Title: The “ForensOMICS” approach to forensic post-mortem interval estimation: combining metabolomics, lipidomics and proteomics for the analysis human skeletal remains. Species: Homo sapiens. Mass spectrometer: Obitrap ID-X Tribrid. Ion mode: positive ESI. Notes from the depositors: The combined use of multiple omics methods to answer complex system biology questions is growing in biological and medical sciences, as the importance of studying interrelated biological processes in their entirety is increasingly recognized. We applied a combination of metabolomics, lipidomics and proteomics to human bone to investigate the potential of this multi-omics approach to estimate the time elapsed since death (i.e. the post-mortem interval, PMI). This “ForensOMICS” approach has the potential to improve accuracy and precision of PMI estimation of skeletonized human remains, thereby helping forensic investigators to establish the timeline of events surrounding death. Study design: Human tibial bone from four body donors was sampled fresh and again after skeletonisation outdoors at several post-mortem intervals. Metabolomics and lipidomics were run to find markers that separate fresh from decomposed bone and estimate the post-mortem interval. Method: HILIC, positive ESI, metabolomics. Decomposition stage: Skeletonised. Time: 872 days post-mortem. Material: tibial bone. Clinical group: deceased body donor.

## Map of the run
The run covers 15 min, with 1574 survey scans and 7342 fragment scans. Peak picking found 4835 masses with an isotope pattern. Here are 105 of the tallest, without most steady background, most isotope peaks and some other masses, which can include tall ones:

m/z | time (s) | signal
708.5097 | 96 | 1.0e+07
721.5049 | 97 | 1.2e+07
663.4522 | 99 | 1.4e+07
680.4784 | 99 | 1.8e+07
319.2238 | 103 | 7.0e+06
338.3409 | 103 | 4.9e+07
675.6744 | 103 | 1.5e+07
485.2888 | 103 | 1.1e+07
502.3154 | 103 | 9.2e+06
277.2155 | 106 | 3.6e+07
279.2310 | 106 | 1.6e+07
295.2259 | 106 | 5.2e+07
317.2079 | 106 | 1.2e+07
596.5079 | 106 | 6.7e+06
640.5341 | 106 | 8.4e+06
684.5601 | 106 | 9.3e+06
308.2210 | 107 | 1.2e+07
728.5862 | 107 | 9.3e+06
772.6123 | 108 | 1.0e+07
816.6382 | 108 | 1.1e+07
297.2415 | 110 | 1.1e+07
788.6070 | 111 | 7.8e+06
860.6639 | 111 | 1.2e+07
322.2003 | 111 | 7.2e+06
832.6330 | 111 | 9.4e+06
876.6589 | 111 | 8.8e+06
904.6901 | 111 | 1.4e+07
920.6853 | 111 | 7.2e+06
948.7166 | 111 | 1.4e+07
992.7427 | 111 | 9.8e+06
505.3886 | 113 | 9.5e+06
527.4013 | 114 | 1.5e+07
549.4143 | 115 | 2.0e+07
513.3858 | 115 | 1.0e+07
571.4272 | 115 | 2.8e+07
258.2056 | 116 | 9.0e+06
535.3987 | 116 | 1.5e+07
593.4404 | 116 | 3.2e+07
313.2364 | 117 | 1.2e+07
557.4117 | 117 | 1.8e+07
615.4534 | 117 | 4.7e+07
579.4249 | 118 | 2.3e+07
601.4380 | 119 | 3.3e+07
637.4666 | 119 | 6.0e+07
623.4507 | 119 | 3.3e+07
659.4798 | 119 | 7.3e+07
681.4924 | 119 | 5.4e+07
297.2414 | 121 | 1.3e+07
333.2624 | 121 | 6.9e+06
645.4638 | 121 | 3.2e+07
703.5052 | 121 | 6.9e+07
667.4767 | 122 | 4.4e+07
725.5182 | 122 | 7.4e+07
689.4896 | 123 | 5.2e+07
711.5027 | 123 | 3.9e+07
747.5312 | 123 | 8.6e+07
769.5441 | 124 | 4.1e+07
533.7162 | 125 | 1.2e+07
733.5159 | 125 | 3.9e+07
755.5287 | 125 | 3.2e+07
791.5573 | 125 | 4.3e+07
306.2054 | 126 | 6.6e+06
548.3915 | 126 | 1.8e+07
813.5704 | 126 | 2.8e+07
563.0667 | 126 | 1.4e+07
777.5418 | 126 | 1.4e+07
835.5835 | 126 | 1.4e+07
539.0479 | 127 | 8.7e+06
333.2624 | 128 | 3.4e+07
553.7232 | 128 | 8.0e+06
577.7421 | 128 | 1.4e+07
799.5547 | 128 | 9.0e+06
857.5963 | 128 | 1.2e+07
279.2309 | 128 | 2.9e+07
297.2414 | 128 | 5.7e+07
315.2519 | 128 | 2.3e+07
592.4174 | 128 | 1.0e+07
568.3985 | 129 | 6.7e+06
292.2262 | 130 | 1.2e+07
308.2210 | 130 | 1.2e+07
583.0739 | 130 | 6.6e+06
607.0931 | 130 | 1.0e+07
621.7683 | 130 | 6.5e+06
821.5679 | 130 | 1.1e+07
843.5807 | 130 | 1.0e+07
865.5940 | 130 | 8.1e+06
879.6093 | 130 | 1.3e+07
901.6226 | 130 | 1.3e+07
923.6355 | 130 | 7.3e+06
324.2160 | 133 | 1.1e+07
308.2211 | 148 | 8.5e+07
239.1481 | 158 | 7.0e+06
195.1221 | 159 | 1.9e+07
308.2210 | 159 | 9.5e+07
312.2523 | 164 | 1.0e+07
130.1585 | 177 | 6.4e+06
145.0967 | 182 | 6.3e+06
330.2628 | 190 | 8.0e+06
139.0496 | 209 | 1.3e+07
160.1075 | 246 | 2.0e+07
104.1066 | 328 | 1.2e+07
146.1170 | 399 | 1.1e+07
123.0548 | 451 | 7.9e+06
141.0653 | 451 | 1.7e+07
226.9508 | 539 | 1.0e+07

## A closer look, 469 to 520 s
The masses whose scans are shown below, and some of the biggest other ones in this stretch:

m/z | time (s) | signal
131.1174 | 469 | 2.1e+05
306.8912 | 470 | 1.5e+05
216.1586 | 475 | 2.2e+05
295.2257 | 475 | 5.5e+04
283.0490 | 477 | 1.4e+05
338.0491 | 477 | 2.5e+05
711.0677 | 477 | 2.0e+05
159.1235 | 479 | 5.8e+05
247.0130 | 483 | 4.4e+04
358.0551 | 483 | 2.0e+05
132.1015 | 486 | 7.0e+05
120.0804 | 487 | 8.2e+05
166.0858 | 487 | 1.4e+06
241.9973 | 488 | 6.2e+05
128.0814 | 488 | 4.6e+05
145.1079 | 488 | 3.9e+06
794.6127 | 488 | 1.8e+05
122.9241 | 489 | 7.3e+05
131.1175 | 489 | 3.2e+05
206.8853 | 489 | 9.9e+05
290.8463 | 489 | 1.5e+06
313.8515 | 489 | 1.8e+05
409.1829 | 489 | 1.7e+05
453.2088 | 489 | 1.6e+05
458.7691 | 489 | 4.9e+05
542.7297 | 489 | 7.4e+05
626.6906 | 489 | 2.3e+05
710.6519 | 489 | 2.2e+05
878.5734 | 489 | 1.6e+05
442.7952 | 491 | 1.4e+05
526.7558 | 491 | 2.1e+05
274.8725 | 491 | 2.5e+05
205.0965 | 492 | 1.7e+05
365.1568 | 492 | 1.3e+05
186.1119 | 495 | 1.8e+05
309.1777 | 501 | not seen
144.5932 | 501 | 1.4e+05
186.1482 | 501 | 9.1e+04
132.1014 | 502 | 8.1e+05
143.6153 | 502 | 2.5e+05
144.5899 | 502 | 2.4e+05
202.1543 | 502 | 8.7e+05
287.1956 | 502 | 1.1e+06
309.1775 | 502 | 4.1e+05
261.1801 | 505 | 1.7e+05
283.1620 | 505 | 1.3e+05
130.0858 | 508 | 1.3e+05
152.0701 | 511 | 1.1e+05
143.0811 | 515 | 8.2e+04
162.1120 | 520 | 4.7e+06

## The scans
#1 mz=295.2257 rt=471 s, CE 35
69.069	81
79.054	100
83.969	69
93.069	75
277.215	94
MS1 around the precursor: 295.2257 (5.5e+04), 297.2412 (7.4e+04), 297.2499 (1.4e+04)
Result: Likely formula C18H30O3 ([M+H]+, ion C18H31O3+). Estimated probability 0.70.
Assigned peaks:
  69.069 C5H9+
  79.054 C6H7+
  93.069 C7H9+
  277.215 C18H29O2+ (loss of H2O)
Ranked candidates for C18H30O3 [M+H]+:
  OPC-8, CCC=CCC1C(=O)CCC1CCCCCCCC(=O)O (26%)
  8-(5-hexylfuran-2-yl)octanoic acid, CCCCCCc1ccc(CCCCCCCC(=O)O)o1 (10%)
  C=C(C(=O)O)C1OC1CCCCC=C(C)CCCCCC (10%)
  other (54%)

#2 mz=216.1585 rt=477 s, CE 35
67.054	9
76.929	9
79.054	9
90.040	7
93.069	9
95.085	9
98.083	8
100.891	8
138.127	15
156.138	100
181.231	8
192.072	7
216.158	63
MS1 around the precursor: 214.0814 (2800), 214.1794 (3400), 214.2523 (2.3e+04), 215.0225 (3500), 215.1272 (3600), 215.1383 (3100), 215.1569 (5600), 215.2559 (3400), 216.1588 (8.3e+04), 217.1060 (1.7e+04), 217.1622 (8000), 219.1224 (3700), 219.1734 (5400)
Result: Likely formula C11H21NO3 ([M+H]+, ion C11H22NO3+). Estimated probability 0.96. Likely class: Carboxylic acids and derivatives.
Assigned peaks:
  67.054 C5H7+
  79.054 C6H7+
  93.069 C7H9+
  95.085 C7H11+
  138.127 C9H16N+ (loss of C2H6O3)
  156.138 C9H18NO+ (loss of C2H4O2)
  216.158 C11H22NO3+ precursor

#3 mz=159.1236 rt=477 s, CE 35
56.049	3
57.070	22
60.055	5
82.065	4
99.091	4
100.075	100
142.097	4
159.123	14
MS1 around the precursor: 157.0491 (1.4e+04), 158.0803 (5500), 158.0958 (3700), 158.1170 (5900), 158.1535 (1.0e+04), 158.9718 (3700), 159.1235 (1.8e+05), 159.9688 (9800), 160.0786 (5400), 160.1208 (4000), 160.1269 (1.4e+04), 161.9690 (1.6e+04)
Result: Likely formula C6H14N4O ([M+H]+, ion C6H15N4O+). Estimated probability 0.99.
Assigned peaks:
  57.070 C4H9+
  82.065 C5H8N+ (loss of CH7N3O)
  100.075 C5H10NO+ (loss of CH5N3)
  142.097 C6H12N3O+ (loss of NH3)
  159.123 C6H15N4O+ precursor

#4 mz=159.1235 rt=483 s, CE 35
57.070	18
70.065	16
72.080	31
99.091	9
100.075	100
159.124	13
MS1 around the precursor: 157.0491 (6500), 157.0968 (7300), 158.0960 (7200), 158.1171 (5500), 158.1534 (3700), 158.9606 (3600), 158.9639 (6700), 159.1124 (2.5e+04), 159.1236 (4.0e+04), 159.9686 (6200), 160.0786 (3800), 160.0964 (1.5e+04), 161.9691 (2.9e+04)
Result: Likely formula C6H14N4O ([M+H]+, ion C6H15N4O+). Estimated probability 0.96.
Assigned peaks:
  57.070 C4H9+
  70.065 C4H8N+ (loss of C2H7N3O)
  72.080 C4H10N+ (loss of C2H5N3O)
  99.091 C5H11N2+ (loss of CH4N2O)
  100.075 C5H10NO+ (loss of CH5N3)
  159.124 C6H15N4O+ precursor

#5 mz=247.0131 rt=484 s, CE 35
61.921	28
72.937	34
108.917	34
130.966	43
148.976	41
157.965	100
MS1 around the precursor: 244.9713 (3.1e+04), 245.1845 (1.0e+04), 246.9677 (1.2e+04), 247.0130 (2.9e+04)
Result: Likely inorganic or metal-containing ion. Estimated probability 0.65.

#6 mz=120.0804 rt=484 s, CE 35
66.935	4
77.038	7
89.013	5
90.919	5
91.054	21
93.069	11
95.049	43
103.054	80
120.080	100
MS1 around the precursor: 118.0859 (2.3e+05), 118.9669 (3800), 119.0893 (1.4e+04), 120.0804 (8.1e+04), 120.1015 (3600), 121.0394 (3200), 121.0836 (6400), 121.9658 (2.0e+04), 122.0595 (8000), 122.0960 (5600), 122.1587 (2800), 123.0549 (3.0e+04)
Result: Ion formula C8H10N+; adduct and structure open. May be an in-source fragment. Estimated probability 1.00.
Assigned peaks:
  77.038 C6H5+ (loss of C2H5N)
  91.054 C7H7+ (loss of CH3N)
  93.069 C7H9+ (loss of HCN)
  103.054 C8H7+ (loss of NH3)
  120.080 C8H10N+ precursor

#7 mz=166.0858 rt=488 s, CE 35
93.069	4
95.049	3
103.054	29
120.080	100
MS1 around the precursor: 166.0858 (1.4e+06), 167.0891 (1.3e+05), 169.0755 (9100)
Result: [M+H]+ of Phenylalanine (C9H11NO2); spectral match. NC(Cc1ccccc1)C(=O)O.
Assigned peaks:
  93.069 C7H9+ (loss of C2H3NO2)
  95.049 C6H7O+ (loss of C3H5NO)
  103.054 C8H7+ (loss of CH5NO2)
  120.080 C8H10N+ (loss of CH2O2)

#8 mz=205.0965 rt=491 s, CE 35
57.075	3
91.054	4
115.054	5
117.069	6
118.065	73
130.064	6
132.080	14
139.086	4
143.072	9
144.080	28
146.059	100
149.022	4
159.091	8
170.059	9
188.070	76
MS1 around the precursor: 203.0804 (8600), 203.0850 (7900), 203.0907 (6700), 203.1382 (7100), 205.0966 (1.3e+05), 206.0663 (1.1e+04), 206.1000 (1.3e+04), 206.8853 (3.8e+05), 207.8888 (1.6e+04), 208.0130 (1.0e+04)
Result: Neutral formula C11H12N2O2 ([M+H]+); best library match Tryptophan, SMILES NC(Cc1c[nH]c2ccccc12)C(=O)O.
Assigned peaks:
  91.054 C7H7+
  115.054 C9H7+ (loss of C2H6N2O2)
  117.069 C9H9+ (loss of C2H4N2O2)
  118.065 C8H8N+ (loss of C3H5NO2)
  130.064 C9H8N+ indolylmethyl (quinolinium)
  132.080 C9H10N+ (loss of C2H3NO2)
  144.080 C10H10N+ (loss of CH3NO2)
  146.059 C9H8NO+ (loss of C2H5NO)
  159.091 C10H11N2+ tryptophan immonium
  170.059 C11H8NO+ (loss of H2O + NH3)
  188.070 C11H10NO2+ (loss of NH3)

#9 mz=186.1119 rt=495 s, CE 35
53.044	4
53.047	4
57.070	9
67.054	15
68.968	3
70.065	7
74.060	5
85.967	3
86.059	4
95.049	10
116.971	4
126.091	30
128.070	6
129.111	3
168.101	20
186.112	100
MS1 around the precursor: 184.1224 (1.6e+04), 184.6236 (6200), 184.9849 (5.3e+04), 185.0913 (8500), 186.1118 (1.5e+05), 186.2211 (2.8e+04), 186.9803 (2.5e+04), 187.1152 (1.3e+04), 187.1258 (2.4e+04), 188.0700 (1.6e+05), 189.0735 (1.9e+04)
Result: Ion formula C9H16NO3+; adduct and structure open. Estimated probability 1.00.
Assigned peaks:
  57.070 C4H9+
  67.054 C5H7+
  70.065 C4H8N+
  74.060 C3H8NO+
  86.059 C4H8NO+
  95.049 C6H7O+ (loss of C3H9NO2)
  126.091 C7H12NO+ (loss of C2H4O2)
  128.070 C6H10NO2+ (loss of C3H6O)
  168.101 C9H14NO2+ (loss of H2O)
  186.112 C9H16NO3+ precursor

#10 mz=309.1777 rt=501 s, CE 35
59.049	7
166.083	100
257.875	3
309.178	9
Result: Ion formula C14H26N2NaO4+; adduct and structure open. Another ion of the same compound would help confirm this. Estimated probability 0.90.
Assigned peaks:
  59.049 C3H7O+
  166.083 C7H13NNaO2+
  309.178 C14H26N2NaO4+ precursor

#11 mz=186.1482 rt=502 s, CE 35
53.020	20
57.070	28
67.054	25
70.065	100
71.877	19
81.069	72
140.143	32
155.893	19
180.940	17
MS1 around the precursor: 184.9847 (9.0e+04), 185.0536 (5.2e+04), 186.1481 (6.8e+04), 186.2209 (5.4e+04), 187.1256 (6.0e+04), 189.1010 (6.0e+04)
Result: Ion formula C10H20NO2+; adduct and structure open. Estimated probability 0.99.
Assigned peaks:
  57.070 C4H9+
  67.054 C5H7+
  70.065 C4H8N+
  81.069 C6H9+
  140.143 C9H18N+ (loss of CH2O2)

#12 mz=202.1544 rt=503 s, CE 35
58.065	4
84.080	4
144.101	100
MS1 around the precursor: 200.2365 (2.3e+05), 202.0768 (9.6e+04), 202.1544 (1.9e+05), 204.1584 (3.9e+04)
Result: Ion formula C9H20N3O2+; adduct and structure open. Estimated probability 0.97.
Assigned peaks:
  144.101 C7H14NO2+ (loss of C2H6N2)

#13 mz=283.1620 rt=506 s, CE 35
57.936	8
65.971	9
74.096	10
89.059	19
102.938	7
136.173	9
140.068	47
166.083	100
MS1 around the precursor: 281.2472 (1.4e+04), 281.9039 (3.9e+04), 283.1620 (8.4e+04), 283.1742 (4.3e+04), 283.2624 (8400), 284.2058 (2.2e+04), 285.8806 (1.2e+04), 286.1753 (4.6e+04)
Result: Ion formula C12H24N2NaO4+; adduct and structure open. Another ion of the same compound would help confirm this. Estimated probability 0.95.
Assigned peaks:
  74.096 C4H12N+
  89.059 C4H9O2+
  140.068 C5H11NNaO2+
  166.083 C7H13NNaO2+

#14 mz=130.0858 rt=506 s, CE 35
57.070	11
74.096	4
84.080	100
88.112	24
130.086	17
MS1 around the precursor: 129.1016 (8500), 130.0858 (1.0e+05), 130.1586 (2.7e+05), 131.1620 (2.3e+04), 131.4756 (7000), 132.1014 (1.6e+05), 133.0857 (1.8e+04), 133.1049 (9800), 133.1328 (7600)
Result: Likely formula C6H11NO2 ([M+H]+, ion C6H12NO2+). Estimated probability 0.98.
Assigned peaks:
  57.070 C4H9+ (loss of C2H3NO2)
  74.096 C4H12N+ (loss of C2O2)
  84.080 C5H10N+ (loss of CH2O2)
  130.086 C6H12NO2+ precursor
Ranked candidates for C6H11NO2 [M+H]+:
  N-Methyl-L-proline, CN1CCCC1C(=O)O (34%)
  Pipecolic acid, O=C(O)C1CCCCN1 (7%)
  other (59%)

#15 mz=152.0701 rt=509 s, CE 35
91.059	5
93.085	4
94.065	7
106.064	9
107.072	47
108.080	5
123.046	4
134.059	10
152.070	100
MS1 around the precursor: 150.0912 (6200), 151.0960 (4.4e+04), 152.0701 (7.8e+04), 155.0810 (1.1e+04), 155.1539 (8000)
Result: Ion formula C8H10NO2+; adduct and structure open. Estimated probability 1.00.
Assigned peaks:
  94.065 C6H8N+ (loss of C2H2O2)
  106.064 C7H8N+ (loss of CH2O2)
  107.072 C7H9N+•
  108.080 C7H10N+ (loss of CO2)
  134.059 C8H8NO+ (loss of H2O)
  152.070 C8H10NO2+ precursor

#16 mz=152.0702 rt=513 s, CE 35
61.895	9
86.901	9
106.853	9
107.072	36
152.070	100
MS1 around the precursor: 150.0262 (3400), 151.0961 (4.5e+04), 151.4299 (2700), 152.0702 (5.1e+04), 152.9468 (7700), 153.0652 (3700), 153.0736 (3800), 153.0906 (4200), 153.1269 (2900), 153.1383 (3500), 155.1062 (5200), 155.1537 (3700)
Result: Ion formula C8H10NO2+; adduct and structure open. Estimated probability 0.97.
Assigned peaks:
  107.072 C7H9N+•
  152.070 C8H10NO2+ precursor
Ranked candidates for C8H9NO2 [M+H]+:
  (2-methyl-4-pyridinyl)methyl formate, Cc1cc(COC=O)ccn1 (25%)
  (3-methyl-4-pyridinyl)methyl formate, Cc1cnccc1COC=O (9%)
  2-(5-methyl-3-pyridinyl)acetic acid, Cc1cncc(CC(=O)O)c1 (5%)
  other (61%)

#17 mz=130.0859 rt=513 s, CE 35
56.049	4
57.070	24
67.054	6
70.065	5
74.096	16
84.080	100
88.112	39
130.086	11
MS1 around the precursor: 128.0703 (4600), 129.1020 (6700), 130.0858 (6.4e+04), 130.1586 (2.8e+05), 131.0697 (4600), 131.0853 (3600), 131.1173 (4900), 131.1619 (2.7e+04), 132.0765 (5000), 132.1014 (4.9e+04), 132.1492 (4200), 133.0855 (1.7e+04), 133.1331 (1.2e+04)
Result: Likely formula C6H11NO2 ([M+H]+, ion C6H12NO2+). Estimated probability 0.94.
Assigned peaks:
  57.070 C4H9+ (loss of C2H3NO2)
  67.054 C5H7+ (loss of CH5NO2)
  70.065 C4H8N+ (loss of C2H4O2)
  74.096 C4H12N+ (loss of C2O2)
  84.080 C5H10N+ (loss of CH2O2)
  130.086 C6H12NO2+ precursor
Ranked candidates for C6H11NO2 [M+H]+:
  2-iminohexanoic acid, CCCCC(=N)C(=O)O (4%)
  2-imino-3-methylpentanoic acid, CCC(C)C(=N)C(=O)O (4%)
  Pipecolic acid, O=C(O)C1CCCCN1 (3%)
  other (89%)

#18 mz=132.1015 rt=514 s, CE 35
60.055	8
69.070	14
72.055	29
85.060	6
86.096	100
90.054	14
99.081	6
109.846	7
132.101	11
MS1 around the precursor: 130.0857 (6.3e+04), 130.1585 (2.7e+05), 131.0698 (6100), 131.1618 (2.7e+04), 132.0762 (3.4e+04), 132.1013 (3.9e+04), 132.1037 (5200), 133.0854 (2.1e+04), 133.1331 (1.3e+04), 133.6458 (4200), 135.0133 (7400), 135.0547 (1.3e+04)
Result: Likely formula C6H13NO2 ([M+H]+, ion C6H14NO2+). Estimated probability 0.96.
Assigned peaks:
  69.070 C5H9+ (loss of CH5NO2)
  86.096 C5H12N+ (loss of CH2O2)
  90.054 C3H8NO2+ (loss of C3H6)
  132.101 C6H14NO2+ precursor
Ranked candidates for C6H13NO2 [M+H]+:
  Leucine, CC(C)CC(N)C(=O)O (35%)
  Norleucine, CCCCC(N)C(=O)O (9%)
  Isoleucine, CCC(C)C(N)C(=O)O (8%)
  other (48%)

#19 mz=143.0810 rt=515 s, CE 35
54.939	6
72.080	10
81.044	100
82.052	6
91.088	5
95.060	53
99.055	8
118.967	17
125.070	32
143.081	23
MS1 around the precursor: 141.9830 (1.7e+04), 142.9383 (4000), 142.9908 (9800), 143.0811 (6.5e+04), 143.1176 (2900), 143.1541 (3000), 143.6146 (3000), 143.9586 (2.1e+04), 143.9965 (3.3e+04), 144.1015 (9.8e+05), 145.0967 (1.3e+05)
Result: Likely formula C6H10N2O2 ([M+H]+, ion C6H11N2O2+). Estimated probability 0.96.
Assigned peaks:
  72.080 C4H10N+ (loss of C2HNO2)
  81.044 C4H5N2+ (loss of C2H6O2)
  95.060 C5H7N2+ (loss of CH4O2)
  99.055 C4H7N2O+ (loss of C2H4O)
  125.070 C6H9N2O+ (loss of H2O)
  143.081 C6H11N2O2+ precursor

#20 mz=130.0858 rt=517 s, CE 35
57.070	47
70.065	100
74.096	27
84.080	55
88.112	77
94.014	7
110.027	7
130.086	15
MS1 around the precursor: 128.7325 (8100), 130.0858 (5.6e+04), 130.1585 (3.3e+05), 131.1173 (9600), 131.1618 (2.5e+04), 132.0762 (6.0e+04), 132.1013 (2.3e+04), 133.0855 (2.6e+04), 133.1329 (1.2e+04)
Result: Likely formula C6H11NO2 ([M+H]+, ion C6H12NO2+). Estimated probability 0.95.
Assigned peaks:
  57.070 C4H9+ (loss of C2H3NO2)
  70.065 C4H8N+ (loss of C2H4O2)
  74.096 C4H12N+ (loss of C2O2)
  84.080 C5H10N+ (loss of CH2O2)
  130.086 C6H12NO2+ precursor
Ranked candidates for C6H11NO2 [M+H]+:
  2-iminohexanoic acid, CCCCC(=N)C(=O)O (4%)
  2-imino-3-methylpentanoic acid, CCC(C)C(=N)C(=O)O (4%)
  Pipecolic acid, O=C(O)C1CCCCN1 (3%)
  other (89%)

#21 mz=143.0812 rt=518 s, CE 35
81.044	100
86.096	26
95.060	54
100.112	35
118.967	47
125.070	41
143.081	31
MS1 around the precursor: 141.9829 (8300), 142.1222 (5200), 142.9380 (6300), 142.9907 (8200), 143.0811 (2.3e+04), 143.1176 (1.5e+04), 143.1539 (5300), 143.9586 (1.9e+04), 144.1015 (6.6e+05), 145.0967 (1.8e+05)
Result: Likely formula C6H10N2O2 ([M+H]+, ion C6H11N2O2+). Estimated probability 0.94.
Assigned peaks:
  81.044 C4H5N2+ (loss of C2H6O2)
  95.060 C5H7N2+ (loss of CH4O2)
  125.070 C6H9N2O+ (loss of H2O)
  143.081 C6H11N2O2+ precursor

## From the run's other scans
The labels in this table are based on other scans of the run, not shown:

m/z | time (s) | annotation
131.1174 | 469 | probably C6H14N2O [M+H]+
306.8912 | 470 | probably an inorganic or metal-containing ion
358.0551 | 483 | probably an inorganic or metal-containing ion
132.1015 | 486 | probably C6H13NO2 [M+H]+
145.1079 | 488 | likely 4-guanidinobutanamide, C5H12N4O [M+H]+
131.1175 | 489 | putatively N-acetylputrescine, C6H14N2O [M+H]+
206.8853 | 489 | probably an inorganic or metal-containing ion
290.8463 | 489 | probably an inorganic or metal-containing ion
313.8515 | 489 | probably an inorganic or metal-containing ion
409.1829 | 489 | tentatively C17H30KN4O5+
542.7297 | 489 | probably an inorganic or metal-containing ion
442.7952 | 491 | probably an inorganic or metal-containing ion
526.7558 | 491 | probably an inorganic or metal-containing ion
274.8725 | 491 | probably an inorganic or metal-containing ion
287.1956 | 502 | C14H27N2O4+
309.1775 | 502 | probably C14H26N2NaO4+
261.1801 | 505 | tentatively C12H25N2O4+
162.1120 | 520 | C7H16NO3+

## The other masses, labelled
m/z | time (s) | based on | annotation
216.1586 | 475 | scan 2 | probably C11H21NO3 [M+H]+
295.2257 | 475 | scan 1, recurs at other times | probably C18H30O3 [M+H]+ (perhaps background, or a peak's tail)
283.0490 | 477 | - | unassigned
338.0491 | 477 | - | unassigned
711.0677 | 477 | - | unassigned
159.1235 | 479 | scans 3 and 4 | probably C6H14N4O [M+H]+
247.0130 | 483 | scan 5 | probably an inorganic or metal-containing ion
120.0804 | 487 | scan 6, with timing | C8H10N+, probably an in-source fragment of the molecule that gives 166.0858 (putatively Phenylalanine)
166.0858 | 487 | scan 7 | putatively Phenylalanine, C9H11NO2 [M+H]+
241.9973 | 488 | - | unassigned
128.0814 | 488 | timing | probably [M+H-NH3]+ of the molecule that gives 145.1079 (likely 4-guanidinobutanamide)
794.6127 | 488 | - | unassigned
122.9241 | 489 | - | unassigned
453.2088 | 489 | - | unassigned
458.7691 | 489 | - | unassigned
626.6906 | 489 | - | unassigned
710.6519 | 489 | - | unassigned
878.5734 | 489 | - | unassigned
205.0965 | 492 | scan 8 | putatively Tryptophan, C11H12N2O2 [M+H]+
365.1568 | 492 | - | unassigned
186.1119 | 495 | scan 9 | C9H16NO3+
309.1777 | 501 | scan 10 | probably C14H26N2NaO4+ (not in the survey scan, so doubtful)
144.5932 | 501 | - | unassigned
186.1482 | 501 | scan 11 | C10H20NO2+
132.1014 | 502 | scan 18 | probably C6H13NO2 [M+H]+
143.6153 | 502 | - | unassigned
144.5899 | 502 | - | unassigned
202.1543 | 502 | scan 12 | C9H20N3O2+
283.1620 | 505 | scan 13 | probably C12H24N2NaO4+
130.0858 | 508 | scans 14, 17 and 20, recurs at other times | probably C6H11NO2 [M+H]+ (perhaps background, or a peak's tail)
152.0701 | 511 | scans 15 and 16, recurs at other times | C8H10NO2+ (perhaps background, or a peak's tail)
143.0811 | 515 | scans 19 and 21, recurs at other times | probably C6H10N2O2 [M+H]+ (perhaps background, or a peak's tail)

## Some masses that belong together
- At 487 s, 2 masses probably come from one molecule, putatively Phenylalanine (C9H11NO2): 166.0858 [M+H]+ and 120.0804 fragment.
- At 488 s, 2 masses probably come from one molecule, likely 4-guanidinobutanamide (C5H12N4O): 145.1079 [M+H]+ and 128.0814 [M+H-NH3]+.